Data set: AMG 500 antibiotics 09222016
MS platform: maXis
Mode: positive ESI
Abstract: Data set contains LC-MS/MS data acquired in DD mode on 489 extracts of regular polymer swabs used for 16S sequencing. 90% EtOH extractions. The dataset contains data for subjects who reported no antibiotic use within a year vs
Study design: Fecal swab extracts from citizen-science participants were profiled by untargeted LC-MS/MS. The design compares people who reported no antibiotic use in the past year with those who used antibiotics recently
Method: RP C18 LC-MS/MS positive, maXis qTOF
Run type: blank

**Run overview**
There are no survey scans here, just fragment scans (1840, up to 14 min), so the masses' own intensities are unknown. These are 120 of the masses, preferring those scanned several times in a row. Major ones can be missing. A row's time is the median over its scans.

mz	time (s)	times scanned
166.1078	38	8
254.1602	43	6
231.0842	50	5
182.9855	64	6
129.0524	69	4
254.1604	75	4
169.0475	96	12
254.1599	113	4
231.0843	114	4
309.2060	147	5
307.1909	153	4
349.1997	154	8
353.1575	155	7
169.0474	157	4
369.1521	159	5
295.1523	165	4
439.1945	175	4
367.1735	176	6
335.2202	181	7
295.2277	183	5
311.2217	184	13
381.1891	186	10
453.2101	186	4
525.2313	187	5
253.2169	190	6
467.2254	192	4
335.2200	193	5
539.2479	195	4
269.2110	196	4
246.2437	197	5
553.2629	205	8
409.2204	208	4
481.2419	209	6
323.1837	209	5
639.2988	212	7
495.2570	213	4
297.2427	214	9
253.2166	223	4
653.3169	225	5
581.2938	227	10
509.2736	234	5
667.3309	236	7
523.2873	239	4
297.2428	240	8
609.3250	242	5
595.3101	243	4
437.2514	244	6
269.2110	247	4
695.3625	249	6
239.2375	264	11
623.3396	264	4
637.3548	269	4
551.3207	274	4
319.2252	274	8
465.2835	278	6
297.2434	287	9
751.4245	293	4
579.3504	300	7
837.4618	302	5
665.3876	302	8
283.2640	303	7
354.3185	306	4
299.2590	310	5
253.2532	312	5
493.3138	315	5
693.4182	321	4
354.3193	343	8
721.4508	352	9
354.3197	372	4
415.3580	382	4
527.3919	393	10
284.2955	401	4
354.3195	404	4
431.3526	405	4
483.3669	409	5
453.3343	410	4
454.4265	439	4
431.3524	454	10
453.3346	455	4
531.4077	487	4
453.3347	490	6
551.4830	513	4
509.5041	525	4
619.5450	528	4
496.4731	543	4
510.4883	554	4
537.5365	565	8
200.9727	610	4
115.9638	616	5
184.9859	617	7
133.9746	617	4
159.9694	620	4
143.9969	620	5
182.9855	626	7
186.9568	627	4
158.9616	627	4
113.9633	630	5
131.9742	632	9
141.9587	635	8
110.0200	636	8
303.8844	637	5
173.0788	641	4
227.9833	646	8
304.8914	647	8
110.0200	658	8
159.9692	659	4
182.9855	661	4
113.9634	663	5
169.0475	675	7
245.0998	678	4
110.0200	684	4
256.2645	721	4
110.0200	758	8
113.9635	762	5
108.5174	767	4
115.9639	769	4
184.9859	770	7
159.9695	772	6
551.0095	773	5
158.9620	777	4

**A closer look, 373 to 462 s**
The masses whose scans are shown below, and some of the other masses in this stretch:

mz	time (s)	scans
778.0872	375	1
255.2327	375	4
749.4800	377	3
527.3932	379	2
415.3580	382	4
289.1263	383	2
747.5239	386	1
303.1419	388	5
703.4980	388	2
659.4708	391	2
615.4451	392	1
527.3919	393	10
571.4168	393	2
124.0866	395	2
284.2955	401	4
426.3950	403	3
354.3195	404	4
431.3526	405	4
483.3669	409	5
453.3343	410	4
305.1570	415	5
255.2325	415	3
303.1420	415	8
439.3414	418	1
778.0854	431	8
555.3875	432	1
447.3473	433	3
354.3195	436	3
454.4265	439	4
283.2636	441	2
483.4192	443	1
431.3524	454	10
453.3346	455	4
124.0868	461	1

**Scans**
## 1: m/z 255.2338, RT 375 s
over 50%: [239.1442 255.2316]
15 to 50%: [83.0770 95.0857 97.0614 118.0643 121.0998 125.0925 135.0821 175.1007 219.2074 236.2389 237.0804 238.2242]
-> Ion formula C16H31O2+; adduct and structure open. This scan alone may not settle the call. Much of the strong signal is not assigned to this ion.

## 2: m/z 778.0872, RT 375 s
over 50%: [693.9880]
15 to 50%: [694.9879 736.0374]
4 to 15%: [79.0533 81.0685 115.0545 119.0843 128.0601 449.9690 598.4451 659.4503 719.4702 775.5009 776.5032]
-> Mass differences fit C3H6 to 736.0374. By mass alone: 115.0545 C9H7+. No formula scored well. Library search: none.

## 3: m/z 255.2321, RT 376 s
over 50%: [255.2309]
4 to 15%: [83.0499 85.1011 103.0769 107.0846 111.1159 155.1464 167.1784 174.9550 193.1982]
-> Ion C16H31O2+, likely [M+H]+ of C16H30O2; structure open.
Annotated peaks: m/z 255.2309 precursor | m/z 167.1784 C12H23+ (C4H8O2 lost) | m/z 111.1159 C8H15+ | m/z 107.0846 C8H11+ | m/z 85.1011 C6H13+ | m/z 83.0499 C5H7O+
Chance of each structure for C16H30O2 [M+H]+: 39% 11Z-Tetradecenyl acetate, CCC=CCCCCCCCCCCOC(C)=O | 5% 6Z-Tetradecenyl acetate, CCCCCCCC=CCCCCCOC(C)=O | 56% not listed

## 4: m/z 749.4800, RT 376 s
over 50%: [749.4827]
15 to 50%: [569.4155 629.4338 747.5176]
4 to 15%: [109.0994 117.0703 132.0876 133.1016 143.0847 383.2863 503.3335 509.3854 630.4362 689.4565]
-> Mass differences fit C2H4O2 to 689.4565, C6H12O6 to 569.4155. By mass alone: 143.0847 C11H11+, 133.1016 C10H13+, 117.0703 C9H9+. No formula scored well. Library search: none.

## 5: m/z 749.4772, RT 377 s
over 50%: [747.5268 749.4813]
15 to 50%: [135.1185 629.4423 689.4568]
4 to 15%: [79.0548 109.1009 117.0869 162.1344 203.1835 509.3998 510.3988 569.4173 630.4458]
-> Mass differences fit C2H4O2 to 689.4568. By mass alone: 109.1009 C8H13+, 79.0548 C6H7+. No formula scored well. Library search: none.

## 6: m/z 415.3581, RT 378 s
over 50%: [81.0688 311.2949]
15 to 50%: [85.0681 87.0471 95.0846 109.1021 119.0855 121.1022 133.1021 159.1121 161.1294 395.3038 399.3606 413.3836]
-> Best ion formula, uncertain: C28H47O2+. Much of the strong signal is not assigned to this ion.

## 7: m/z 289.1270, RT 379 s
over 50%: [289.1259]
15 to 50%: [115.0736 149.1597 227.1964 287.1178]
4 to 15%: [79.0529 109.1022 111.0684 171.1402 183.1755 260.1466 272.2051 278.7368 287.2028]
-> No formula scored well. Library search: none.

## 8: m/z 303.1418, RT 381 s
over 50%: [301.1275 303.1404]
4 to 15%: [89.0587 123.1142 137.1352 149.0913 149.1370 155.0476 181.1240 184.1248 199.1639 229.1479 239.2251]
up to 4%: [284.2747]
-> By mass alone: 149.0913 C5H13N2O3+, 89.0587 C4H9O2+. No formula scored well. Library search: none.

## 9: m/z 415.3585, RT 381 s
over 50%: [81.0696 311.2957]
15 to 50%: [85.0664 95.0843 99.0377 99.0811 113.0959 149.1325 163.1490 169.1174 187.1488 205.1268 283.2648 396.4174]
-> Best ion formula, uncertain: C28H47O2+.

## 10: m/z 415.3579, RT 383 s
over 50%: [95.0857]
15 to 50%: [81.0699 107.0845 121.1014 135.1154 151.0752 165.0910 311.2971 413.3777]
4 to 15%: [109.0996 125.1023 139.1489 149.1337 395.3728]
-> Best ion formula, uncertain: C28H47O2+.
Annotated peaks: m/z 165.0910 C10H13O2+ | m/z 151.0752 C9H11O2+ | m/z 139.1489 C10H19+ | m/z 121.1014 C9H13+ | m/z 107.0845 C8H11+ | m/z 95.0857 C7H11+ | m/z 81.0699 C6H9+
Chance of each structure for C28H46O2 [M+H]+: 23% Cholesterol Formate, CC(C)CCCC(C)C1CCC2C3CC=C4CC(OC=O)CCC4(C)C3CCC12C | 6% 5alpha-ergosta-7,22-diene-3beta,5-diol, CC(C)C(C)C=CC(C)C1CCC2C3=CCC4(O)CC(O)CCC4(C)C3CCC21C | 3% ergosta-7,22-diene-3beta,6beta-diol, CC(C)C(C)C=CC(C)C1CCC2C3=CC(O)C4CC(O)CCC4(C)C3CCC21C | 68% not listed

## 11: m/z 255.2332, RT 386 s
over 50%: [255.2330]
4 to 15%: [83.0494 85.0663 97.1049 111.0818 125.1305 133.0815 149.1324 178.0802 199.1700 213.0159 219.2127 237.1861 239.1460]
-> Best ion formula, uncertain: C16H31O2+. This scan alone may not settle the call.

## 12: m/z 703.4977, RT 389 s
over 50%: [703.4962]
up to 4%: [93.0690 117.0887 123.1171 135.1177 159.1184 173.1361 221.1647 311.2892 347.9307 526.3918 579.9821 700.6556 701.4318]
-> Best ion formula, uncertain: C36H72NaO11+. Another ion of the same compound would help confirm this.

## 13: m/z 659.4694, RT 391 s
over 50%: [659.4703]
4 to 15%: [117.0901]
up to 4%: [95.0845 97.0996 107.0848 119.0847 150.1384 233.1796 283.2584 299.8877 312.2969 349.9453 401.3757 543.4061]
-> Best ion formula, uncertain: C34H68NaO10+. Another ion of the same compound would help confirm this.

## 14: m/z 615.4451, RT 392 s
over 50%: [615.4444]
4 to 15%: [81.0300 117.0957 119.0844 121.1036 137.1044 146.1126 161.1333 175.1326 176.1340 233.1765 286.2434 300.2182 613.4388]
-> Best ion formula, uncertain: C32H64NaO9+. Another ion of the same compound would help confirm this.

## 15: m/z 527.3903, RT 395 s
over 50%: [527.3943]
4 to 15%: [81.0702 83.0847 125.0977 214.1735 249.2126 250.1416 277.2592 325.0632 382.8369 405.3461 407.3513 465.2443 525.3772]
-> Best ion formula, uncertain: C28H56NaO7+. Another ion of the same compound would help confirm this.

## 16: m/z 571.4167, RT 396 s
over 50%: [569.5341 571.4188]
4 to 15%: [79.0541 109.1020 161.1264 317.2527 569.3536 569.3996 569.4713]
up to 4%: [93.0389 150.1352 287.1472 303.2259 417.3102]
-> Ion formula C30H60NaO8+; adduct and structure open. Another ion of the same compound would help confirm this.

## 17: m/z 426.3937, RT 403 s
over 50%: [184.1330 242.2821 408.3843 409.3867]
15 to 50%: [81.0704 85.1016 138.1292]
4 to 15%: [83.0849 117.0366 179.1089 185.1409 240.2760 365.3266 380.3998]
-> Ion C26H52NO3+, likely [M+H]+ of C26H51NO3; structure open. Class: Fatty Acyls.
Annotated peaks: m/z 408.3843 C26H50NO2+ (H2O lost) | m/z 184.1330 C10H18NO2+ | m/z 85.1016 C6H13+ | m/z 83.0849 C6H11+ | m/z 81.0704 C6H9+
Chance of each structure for C26H51NO3 [M+H]+: 21% CCCCCCCCCCCCCCCCNC(=O)CCCCCCCCC(=O)O (in silico) | 79% not listed

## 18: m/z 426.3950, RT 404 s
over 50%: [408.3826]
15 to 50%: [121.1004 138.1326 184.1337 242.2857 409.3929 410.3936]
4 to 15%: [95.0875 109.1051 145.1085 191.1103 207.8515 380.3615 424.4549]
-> Ion formula C26H52NO3+; adduct and structure open.
Annotated peaks: m/z 408.3826 C26H50NO2+ (H2O lost) | m/z 184.1337 C10H18NO2+ | m/z 121.1004 C9H13+

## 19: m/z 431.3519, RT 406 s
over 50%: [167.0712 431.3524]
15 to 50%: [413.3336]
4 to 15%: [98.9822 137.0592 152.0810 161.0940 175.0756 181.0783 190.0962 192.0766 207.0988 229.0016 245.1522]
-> Best ion formula, uncertain: C28H47O3+.

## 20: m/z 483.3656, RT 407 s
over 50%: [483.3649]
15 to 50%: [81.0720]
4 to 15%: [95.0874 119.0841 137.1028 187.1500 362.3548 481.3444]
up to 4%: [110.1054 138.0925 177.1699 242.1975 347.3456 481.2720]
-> Best ion formula, uncertain: C26H52NaO6+.

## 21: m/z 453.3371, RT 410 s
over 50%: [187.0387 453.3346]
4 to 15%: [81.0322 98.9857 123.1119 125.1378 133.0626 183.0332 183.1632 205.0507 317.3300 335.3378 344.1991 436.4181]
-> Best ion formula, uncertain: C30H45O3+.
Annotated peaks: m/z 453.3346 precursor | m/z 187.0387 C11H7O3+

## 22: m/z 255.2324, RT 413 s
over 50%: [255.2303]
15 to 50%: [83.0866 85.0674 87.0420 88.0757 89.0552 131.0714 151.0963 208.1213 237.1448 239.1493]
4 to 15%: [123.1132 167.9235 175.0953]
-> Best ion formula, uncertain: C16H31O2+. This scan alone may not settle the call. Much of the strong signal is not assigned to this ion.

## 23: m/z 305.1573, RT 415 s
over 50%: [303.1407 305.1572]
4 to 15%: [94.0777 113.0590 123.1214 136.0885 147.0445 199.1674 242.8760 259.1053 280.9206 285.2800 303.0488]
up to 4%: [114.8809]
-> Tentative formulas, best first: C18H25O2S+ 0.22. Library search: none.

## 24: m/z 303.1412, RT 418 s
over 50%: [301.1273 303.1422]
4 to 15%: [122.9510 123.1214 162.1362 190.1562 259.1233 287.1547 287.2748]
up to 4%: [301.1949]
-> Tentative formulas, best first: C18H23O2S+ 0.09. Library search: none.

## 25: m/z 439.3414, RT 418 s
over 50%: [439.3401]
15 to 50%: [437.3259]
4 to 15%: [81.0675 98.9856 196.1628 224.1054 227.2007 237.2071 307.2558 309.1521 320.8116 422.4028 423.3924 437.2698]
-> Best ion formula, uncertain: C24H48NaO5+. Another ion of the same compound would help confirm this.

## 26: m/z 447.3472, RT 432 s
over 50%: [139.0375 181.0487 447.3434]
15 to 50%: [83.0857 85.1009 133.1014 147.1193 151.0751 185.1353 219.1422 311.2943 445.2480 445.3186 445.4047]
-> Ion formula C28H47O4+; adduct and structure open. Much of the strong signal is not assigned to this ion.

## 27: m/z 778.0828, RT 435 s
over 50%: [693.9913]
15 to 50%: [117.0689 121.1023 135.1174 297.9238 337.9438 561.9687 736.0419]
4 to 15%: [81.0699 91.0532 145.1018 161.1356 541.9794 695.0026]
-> By mass alone: 145.1018 C11H13+, 135.1174 C10H15+, 81.0699 C6H9+. No formula scored well. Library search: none.

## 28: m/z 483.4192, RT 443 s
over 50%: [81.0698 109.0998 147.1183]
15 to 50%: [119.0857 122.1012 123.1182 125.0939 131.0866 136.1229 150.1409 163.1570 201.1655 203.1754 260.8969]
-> By mass alone: 119.0857 C9H11+, 81.0698 C6H9+. No formula scored well. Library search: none.

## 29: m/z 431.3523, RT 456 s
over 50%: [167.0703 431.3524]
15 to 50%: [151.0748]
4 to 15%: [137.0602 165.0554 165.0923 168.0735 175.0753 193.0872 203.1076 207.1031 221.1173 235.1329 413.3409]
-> Ion formula C28H47O3+; adduct and structure open.
Annotated peaks: m/z 431.3524 precursor | m/z 413.3409 C28H45O2+ (H2O lost) | m/z 235.1329 C14H19O3+ | m/z 221.1173 C13H17O3+ | m/z 203.1076 C13H15O2+ | m/z 175.0753 C11H11O2+ | m/z 167.0703 C9H11O3+ | m/z 165.0554 C9H9O3+ | m/z 151.0748 C9H11O2+ | m/z 137.0602 C8H9O2+

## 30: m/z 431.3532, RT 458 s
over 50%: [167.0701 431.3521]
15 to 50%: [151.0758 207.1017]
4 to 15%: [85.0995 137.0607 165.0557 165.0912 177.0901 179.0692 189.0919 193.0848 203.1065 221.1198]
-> Best ion formula, uncertain: C28H47O3+.
Annotated peaks: m/z 431.3521 precursor | m/z 207.1017 C12H15O3+ | m/z 203.1065 C13H15O2+ | m/z 193.0848 C11H13O3+ | m/z 189.0919 C12H13O2+ | m/z 179.0692 C10H11O3+ | m/z 177.0901 C11H13O2+ | m/z 167.0701 C9H11O3+ | m/z 165.0912 C10H13O2+ | m/z 151.0758 C9H11O2+

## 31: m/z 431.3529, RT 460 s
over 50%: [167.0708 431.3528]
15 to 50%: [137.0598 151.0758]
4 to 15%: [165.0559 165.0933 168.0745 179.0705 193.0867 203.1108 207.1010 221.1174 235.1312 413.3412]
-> Best ion formula, uncertain: C28H47O3+.
Annotated peaks: m/z 431.3528 precursor | m/z 413.3412 C28H45O2+ (H2O lost) | m/z 235.1312 C14H19O3+ | m/z 221.1174 C13H17O3+ | m/z 207.1010 C12H15O3+ | m/z 193.0867 C11H13O3+ | m/z 179.0705 C10H11O3+ | m/z 167.0708 C9H11O3+ | m/z 151.0758 C9H11O2+ | m/z 137.0598 C8H9O2+

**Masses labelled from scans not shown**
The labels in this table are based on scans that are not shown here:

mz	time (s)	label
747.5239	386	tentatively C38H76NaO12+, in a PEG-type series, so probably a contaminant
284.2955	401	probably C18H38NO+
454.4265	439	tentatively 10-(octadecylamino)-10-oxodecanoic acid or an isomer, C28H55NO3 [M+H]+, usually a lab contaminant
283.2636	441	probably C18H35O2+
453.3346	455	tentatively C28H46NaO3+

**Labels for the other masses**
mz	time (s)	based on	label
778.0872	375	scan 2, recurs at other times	not assigned (perhaps background, or a peak's tail)
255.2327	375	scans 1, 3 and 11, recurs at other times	probably C16H30O2 [M+H]+ (perhaps background, or a peak's tail)
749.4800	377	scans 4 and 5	not assigned
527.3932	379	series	likely an ethoxylated polymer, in a series 44.026 Da apart in neutral mass
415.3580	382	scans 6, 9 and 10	tentatively C28H47O2+ (the spectrum may be mixed)
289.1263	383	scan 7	not assigned
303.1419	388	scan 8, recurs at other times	not assigned (perhaps background, or a peak's tail)
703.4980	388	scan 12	tentatively C36H72NaO11+, in a PEG-type series, so probably a contaminant
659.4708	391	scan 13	tentatively C34H68NaO10+, in a PEG-type series, so probably a contaminant
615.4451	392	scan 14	tentatively C32H64NaO9+, in a PEG-type series, so probably a contaminant
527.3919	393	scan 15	tentatively C28H56NaO7+, in a PEG-type series, so probably a contaminant
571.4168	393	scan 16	probably C30H60NaO8+, in a PEG-type series, so probably a contaminant
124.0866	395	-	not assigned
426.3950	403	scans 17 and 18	probably C26H51NO3 [M+H]+
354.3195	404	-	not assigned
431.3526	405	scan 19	tentatively C28H47O3+
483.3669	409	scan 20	tentatively C26H52NaO6+, in a PEG-type series, so probably a contaminant
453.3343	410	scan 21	tentatively C30H45O3+
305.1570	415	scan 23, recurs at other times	not assigned (perhaps background, or a peak's tail)
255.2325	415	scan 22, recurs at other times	tentatively C16H31O2+ (the spectrum may be mixed) (perhaps background, or a peak's tail)
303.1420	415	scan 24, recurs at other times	not assigned (perhaps background, or a peak's tail)
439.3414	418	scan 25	tentatively C24H48NaO5+, in a PEG-type series, so probably a contaminant
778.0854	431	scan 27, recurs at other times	not assigned (perhaps background, or a peak's tail)
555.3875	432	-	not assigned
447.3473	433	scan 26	probably C28H47O4+ (the spectrum may be mixed)
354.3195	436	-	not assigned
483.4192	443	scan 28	not assigned
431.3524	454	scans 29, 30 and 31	C28H47O3+
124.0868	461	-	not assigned